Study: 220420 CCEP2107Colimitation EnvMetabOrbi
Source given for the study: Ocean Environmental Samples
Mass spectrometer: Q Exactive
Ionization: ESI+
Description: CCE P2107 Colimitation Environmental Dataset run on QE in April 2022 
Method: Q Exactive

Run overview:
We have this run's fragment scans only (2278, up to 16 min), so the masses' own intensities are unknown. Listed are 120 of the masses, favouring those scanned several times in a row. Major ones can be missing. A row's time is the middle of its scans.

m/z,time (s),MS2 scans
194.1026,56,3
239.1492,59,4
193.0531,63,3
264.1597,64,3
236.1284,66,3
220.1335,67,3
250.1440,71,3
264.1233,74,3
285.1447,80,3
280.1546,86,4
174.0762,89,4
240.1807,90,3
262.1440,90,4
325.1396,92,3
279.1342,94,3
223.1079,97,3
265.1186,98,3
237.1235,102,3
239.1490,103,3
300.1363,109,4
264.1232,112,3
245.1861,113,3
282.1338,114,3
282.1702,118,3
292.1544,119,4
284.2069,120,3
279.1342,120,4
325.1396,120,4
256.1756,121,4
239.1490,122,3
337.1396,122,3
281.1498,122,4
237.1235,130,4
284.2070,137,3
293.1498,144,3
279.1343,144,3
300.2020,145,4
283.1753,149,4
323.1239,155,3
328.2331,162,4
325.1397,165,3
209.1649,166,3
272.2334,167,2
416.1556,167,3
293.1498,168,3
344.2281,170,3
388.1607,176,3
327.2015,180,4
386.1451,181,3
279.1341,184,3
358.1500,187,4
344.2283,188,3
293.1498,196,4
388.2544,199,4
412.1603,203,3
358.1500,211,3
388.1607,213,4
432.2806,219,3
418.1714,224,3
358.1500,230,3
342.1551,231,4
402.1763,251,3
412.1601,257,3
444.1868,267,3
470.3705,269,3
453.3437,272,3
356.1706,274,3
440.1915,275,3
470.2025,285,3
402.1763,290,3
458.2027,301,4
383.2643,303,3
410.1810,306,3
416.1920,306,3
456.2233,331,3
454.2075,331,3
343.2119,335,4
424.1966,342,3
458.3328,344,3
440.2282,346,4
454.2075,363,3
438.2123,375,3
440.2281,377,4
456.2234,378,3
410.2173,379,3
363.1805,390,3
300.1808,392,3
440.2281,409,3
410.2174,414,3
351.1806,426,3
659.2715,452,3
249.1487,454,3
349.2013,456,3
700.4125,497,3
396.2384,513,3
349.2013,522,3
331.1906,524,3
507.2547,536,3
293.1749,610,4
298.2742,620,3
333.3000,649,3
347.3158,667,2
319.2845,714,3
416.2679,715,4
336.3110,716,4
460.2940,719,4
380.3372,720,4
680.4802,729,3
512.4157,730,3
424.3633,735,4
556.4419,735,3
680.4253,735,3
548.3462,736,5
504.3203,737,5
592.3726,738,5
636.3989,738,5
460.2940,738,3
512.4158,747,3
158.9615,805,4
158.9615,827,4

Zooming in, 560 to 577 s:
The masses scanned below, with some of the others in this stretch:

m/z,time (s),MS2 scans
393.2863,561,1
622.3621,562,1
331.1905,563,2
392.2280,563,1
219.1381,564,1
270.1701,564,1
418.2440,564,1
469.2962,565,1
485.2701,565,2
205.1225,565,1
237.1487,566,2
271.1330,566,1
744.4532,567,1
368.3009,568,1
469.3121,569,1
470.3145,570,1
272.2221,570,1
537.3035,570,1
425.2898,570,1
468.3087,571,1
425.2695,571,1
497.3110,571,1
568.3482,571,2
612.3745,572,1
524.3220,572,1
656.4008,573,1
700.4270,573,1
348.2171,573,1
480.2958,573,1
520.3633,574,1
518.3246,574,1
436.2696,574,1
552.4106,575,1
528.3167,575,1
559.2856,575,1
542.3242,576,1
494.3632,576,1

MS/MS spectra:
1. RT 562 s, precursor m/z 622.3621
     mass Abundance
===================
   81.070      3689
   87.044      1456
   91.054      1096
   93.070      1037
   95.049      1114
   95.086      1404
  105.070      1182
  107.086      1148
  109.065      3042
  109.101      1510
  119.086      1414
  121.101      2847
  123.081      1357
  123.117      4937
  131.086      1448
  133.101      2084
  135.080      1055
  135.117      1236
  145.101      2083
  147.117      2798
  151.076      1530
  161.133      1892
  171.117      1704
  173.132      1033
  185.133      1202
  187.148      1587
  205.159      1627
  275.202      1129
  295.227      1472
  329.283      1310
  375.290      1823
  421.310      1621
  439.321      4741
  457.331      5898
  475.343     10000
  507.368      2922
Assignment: Assigned ions: 475.343 C29H47O5+, 457.331 C29H45O4+, 439.321 C29H43O3+, 123.117 C9H15+. Likely formula C30H52O10S ([M+NH4]+, ion C30H56NO10S+). (p = 0.82)

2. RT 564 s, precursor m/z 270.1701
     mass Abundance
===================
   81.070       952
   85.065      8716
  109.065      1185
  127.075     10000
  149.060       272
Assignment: Fragment formulas: 127.075 C7H11O2+, 109.065 C7H9O+, 85.065 C5H9O+, 81.070 C6H9+. Level 4: C14H24NO4+.

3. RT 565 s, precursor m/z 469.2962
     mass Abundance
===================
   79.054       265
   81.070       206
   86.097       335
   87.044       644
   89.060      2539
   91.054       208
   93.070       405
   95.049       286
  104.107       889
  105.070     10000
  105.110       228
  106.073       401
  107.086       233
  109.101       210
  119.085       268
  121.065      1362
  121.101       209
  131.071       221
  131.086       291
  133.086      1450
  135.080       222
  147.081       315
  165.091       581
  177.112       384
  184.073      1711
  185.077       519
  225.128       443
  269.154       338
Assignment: Fragments with one fitting formula: 133.086 C6H13O3+, 121.065 C8H9O+, 105.070 C8H9+, 104.107 C5H14NO+, 89.060 C4H9O2+. Formula: undetermined. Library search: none.

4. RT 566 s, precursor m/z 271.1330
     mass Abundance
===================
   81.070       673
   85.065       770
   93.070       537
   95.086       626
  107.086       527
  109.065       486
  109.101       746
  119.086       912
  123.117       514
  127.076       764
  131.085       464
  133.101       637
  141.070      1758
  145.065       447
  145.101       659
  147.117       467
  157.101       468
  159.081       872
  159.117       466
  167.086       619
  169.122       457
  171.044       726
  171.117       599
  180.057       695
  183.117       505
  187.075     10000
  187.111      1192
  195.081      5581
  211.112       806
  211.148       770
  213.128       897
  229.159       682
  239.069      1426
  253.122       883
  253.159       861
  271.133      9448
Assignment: Fragment formulas: 195.081 C14H11O+, 187.075 C12H11O2+. Ion formula C17H19O3+; adduct and structure open. (p = 1.00)

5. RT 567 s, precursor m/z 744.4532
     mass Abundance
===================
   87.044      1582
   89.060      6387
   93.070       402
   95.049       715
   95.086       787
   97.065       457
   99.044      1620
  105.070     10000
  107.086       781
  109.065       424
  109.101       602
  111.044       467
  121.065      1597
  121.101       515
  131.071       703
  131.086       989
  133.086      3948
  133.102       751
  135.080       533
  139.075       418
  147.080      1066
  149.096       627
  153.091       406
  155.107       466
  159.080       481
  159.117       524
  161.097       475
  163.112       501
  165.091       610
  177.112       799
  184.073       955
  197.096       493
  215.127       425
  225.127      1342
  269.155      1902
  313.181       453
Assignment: Peaks explained: 105.070 C8H9+, 89.060 C4H9O2+. Tentative composition C38H66NO13+. (p = 0.59)

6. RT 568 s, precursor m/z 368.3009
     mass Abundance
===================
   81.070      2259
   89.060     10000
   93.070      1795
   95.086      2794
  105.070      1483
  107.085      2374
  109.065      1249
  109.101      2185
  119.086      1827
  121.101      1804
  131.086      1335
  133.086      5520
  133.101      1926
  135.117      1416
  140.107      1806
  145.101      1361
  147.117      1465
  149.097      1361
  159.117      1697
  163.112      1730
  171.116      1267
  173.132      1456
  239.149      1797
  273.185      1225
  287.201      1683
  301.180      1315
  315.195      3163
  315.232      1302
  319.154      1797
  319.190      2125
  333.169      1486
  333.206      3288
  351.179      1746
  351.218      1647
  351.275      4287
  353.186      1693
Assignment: Assigned product ions: 133.086 C6H13O3+, 89.060 C4H9O2+. Likely formula C18H38O6 ([M+NH4]+, ion C18H42NO6+). (p = 0.94). Likely class: Organooxygen compounds.
Possible structures for C18H38O6 [M+NH4]+ (probability): 3,6,9,12,15-Pentaoxatricosan-1-ol, CCCCCCCCOCCOCCOCCOCCOCCO, p=37%; CCC(C)CCCCOCCOCCOCCOCCOCCO, p=3%; something else, p=60%

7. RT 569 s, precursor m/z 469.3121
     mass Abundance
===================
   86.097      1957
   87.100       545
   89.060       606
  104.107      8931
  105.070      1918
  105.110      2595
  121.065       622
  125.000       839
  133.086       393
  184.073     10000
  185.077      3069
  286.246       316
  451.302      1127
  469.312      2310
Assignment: Precursor loses H2O to 451.302. Ion formula C22H47NO7P+; adduct and structure open. (p = 0.98) Likely class: Glycerophospholipids. What was isolated is the M+1 isotope of that ion.

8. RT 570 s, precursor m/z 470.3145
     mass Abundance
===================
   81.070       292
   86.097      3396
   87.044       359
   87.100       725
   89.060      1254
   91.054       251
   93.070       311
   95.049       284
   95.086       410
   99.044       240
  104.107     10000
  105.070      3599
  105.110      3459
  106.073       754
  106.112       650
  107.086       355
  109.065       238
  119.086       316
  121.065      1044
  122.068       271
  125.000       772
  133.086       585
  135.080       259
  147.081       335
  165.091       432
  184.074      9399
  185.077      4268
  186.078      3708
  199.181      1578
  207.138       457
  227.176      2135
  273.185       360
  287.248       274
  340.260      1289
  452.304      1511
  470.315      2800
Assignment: Precursor loses H2O to 452.304. Fragments with one fitting formula: 121.065 C8H9O+, 105.070 C8H9+, 104.107 C5H14NO+, 89.060 C4H9O2+, 86.097 C5H12N+. Formula: undetermined. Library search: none.

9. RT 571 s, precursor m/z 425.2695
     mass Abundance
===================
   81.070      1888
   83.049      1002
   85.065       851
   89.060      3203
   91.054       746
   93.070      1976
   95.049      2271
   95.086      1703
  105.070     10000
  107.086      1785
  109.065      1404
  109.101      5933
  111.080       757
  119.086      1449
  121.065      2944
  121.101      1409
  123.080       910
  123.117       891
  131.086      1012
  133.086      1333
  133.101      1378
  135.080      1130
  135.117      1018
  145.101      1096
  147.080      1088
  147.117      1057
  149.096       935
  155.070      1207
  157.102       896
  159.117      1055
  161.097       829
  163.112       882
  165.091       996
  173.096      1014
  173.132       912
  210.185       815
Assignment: Assigned ions: 121.065 C8H9O+, 109.101 C8H13+, 105.070 C8H9+. Likely formula C27H36O4 ([M+H]+, ion C27H37O4+). (p = 0.82)

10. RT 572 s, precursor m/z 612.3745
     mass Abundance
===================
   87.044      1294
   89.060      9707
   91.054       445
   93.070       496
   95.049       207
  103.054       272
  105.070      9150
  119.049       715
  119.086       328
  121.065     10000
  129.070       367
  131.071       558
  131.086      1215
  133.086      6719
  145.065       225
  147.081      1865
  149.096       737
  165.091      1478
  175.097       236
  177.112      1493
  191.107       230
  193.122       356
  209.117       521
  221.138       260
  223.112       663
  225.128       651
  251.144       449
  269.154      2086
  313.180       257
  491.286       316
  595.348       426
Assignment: Fragment formulas: 121.065 C8H9O+, 105.070 C8H9+, 89.060 C4H9O2+. Likely formula C32H50O10 ([M+NH4]+, ion C32H54NO10+). (p = 0.90).
Possible structures for C32H50O10 [M+NH4]+ (probability): CC(c1ccccc1)c1ccc(OCCOCCOCCOCCOCCOCCOCCOCCOCCO)cc1 (in silico), p=9%; OCCOCCOCCOCCOCCOCCOCCOCCOCCOc1ccccc1CCc1ccccc1 (in silico), p=3%; something else, p=88%

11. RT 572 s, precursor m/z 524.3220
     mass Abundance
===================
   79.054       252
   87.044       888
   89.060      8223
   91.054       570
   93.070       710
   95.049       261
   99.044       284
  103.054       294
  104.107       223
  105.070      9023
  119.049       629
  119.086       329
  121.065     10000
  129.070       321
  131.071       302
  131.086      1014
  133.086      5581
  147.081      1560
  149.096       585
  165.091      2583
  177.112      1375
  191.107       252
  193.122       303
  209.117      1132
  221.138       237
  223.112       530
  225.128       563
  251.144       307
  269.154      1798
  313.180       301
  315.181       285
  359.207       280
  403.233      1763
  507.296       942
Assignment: Fragment formulas: 269.154 C18H21O2+, 165.091 C10H13O2+, 121.065 C8H9O+, 105.070 C8H9+. Tentative composition C28H46NO8+. (p = 0.57)

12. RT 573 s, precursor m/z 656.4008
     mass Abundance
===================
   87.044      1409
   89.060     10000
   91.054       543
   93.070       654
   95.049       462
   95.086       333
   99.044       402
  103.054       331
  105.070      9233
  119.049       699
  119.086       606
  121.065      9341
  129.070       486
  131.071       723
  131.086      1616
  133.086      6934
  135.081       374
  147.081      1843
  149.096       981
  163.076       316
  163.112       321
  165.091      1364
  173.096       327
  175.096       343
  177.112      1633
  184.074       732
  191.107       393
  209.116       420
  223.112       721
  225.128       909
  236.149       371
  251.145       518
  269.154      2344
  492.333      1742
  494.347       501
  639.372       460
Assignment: Fragment formulas: 121.065 C8H9O+, 89.060 C4H9O2+. Likely formula C34H54O11 ([M+NH4]+, ion C34H58NO11+). (p = 0.97).
Possible structures for C34H54O11 [M+NH4]+ (probability): CC(c1ccccc1)c1ccc(OCCOCCOCCOCCOCCOCCOCCOCCOCCOCCO)cc1 (in silico), p=8%; CC(c1ccccc1)c1ccccc1OCCOCCOCCOCCOCCOCCOCCOCCOCCOCCO (in silico), p=3%; something else, p=89%

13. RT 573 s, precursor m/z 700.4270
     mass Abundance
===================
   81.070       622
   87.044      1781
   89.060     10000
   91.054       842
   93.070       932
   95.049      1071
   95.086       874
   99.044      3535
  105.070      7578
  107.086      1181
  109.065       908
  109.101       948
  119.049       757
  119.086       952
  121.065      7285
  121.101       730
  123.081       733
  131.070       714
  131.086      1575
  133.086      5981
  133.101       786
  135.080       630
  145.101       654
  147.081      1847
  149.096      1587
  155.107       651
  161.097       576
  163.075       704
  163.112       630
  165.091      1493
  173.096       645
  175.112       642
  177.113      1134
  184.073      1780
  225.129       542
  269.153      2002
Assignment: Likely formula C36H58O12 ([M+NH4]+, ion C36H62NO12+). A better scan would help confirm this. (p = 0.89)

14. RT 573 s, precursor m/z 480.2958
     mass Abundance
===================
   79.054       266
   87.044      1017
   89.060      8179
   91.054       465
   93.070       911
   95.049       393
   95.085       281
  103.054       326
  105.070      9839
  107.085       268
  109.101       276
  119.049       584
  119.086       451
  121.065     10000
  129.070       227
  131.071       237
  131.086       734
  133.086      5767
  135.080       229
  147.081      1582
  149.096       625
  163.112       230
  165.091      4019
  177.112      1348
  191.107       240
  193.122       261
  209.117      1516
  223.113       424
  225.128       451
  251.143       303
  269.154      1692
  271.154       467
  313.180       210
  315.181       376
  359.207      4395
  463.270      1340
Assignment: Assigned product ions: 359.207 C18H31O7+, 165.091 C10H13O2+, 121.065 C8H9O+, 105.070 C8H9+. Ion formula C26H42NO7+; adduct and structure open. (p = 0.93)

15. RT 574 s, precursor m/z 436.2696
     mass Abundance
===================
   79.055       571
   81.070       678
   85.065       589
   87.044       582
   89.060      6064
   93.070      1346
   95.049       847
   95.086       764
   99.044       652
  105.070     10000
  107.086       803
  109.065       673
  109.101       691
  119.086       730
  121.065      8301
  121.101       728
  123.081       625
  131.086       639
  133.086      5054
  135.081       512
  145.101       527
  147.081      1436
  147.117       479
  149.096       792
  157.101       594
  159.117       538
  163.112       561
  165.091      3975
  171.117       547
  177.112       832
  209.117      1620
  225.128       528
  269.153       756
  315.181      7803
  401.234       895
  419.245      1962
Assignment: Likely formula C24H34O6 ([M+NH4]+, ion C24H38NO6+). (p = 0.97)

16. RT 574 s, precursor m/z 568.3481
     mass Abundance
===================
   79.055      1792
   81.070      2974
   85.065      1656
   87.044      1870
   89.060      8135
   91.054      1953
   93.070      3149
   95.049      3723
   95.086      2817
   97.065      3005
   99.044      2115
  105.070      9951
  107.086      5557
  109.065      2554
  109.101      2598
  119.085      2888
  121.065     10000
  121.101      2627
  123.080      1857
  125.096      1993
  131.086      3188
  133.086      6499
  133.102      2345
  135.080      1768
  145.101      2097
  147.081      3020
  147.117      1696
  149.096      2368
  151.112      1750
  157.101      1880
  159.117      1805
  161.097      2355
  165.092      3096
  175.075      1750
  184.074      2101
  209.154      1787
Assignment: Fragments: 121.065 C8H9O+, 105.070 C8H9+, 89.060 C4H9O2+. Likely formula C30H46O9 ([M+NH4]+, ion C30H50NO9+). (p = 0.85)

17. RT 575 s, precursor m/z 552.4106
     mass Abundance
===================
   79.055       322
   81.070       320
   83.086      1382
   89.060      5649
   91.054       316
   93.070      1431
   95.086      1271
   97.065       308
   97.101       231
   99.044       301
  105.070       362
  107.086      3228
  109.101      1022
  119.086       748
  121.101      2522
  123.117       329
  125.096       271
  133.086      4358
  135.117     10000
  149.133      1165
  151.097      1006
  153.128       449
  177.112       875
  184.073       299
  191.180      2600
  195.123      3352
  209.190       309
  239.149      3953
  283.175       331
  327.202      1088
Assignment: Peaks explained: 135.117 C10H15+, 133.086 C6H13O3+, 89.060 C4H9O2+. Tentative composition C28H58NO9+. (p = 0.64)

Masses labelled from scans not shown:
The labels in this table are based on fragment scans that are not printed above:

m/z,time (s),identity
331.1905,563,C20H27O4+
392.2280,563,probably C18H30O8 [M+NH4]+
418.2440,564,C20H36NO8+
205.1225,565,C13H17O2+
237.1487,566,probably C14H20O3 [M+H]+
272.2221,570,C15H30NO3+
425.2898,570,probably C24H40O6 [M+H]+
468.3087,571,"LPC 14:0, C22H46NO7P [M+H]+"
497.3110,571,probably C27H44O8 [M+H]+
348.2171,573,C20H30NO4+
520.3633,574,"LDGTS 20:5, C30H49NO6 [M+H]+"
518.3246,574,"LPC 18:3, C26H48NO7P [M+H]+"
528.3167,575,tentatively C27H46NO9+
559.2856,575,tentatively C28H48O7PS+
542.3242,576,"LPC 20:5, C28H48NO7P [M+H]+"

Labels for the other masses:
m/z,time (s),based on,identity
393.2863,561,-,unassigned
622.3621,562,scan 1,probably C30H52O10S [M+NH4]+
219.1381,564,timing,probably [M+H-H2O]+ of the molecule that gives 237.1487 (C14H20O3)
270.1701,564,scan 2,C14H24NO4+
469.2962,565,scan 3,unassigned
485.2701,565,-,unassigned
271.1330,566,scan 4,C17H19O3+
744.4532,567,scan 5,"tentatively C38H66NO13+, in a PEG-type series, so probably a contaminant"
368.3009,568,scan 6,probably C18H38O6 [M+NH4]+
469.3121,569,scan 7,perhaps an isotope peak of C22H47NO7P+
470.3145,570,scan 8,unassigned
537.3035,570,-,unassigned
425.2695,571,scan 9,probably C27H36O4 [M+H]+
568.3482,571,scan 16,"probably C30H46O9 [M+NH4]+, in a PEG-type series, so probably a contaminant"
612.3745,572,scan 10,"probably C32H50O10 [M+NH4]+, in a PEG-type series, so probably a contaminant"
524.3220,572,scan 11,"tentatively C28H46NO8+, in a PEG-type series, so probably a contaminant"
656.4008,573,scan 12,"probably C34H54O11 [M+NH4]+, in a PEG-type series, so probably a contaminant"
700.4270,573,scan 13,"probably C36H58O12 [M+NH4]+, in a PEG-type series, so probably a contaminant"
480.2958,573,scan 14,"C26H42NO7+, in a PEG-type series, so probably a contaminant"
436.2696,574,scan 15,"probably C24H34O6 [M+NH4]+, in a PEG-type series, so probably a contaminant"
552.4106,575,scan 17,tentatively C28H58NO9+
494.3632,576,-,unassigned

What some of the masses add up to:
- At 566 s, 2 masses probably come from one molecule, C14H20O3: 237.1487 [M+H]+ and 219.1381 [M+H-H2O]+.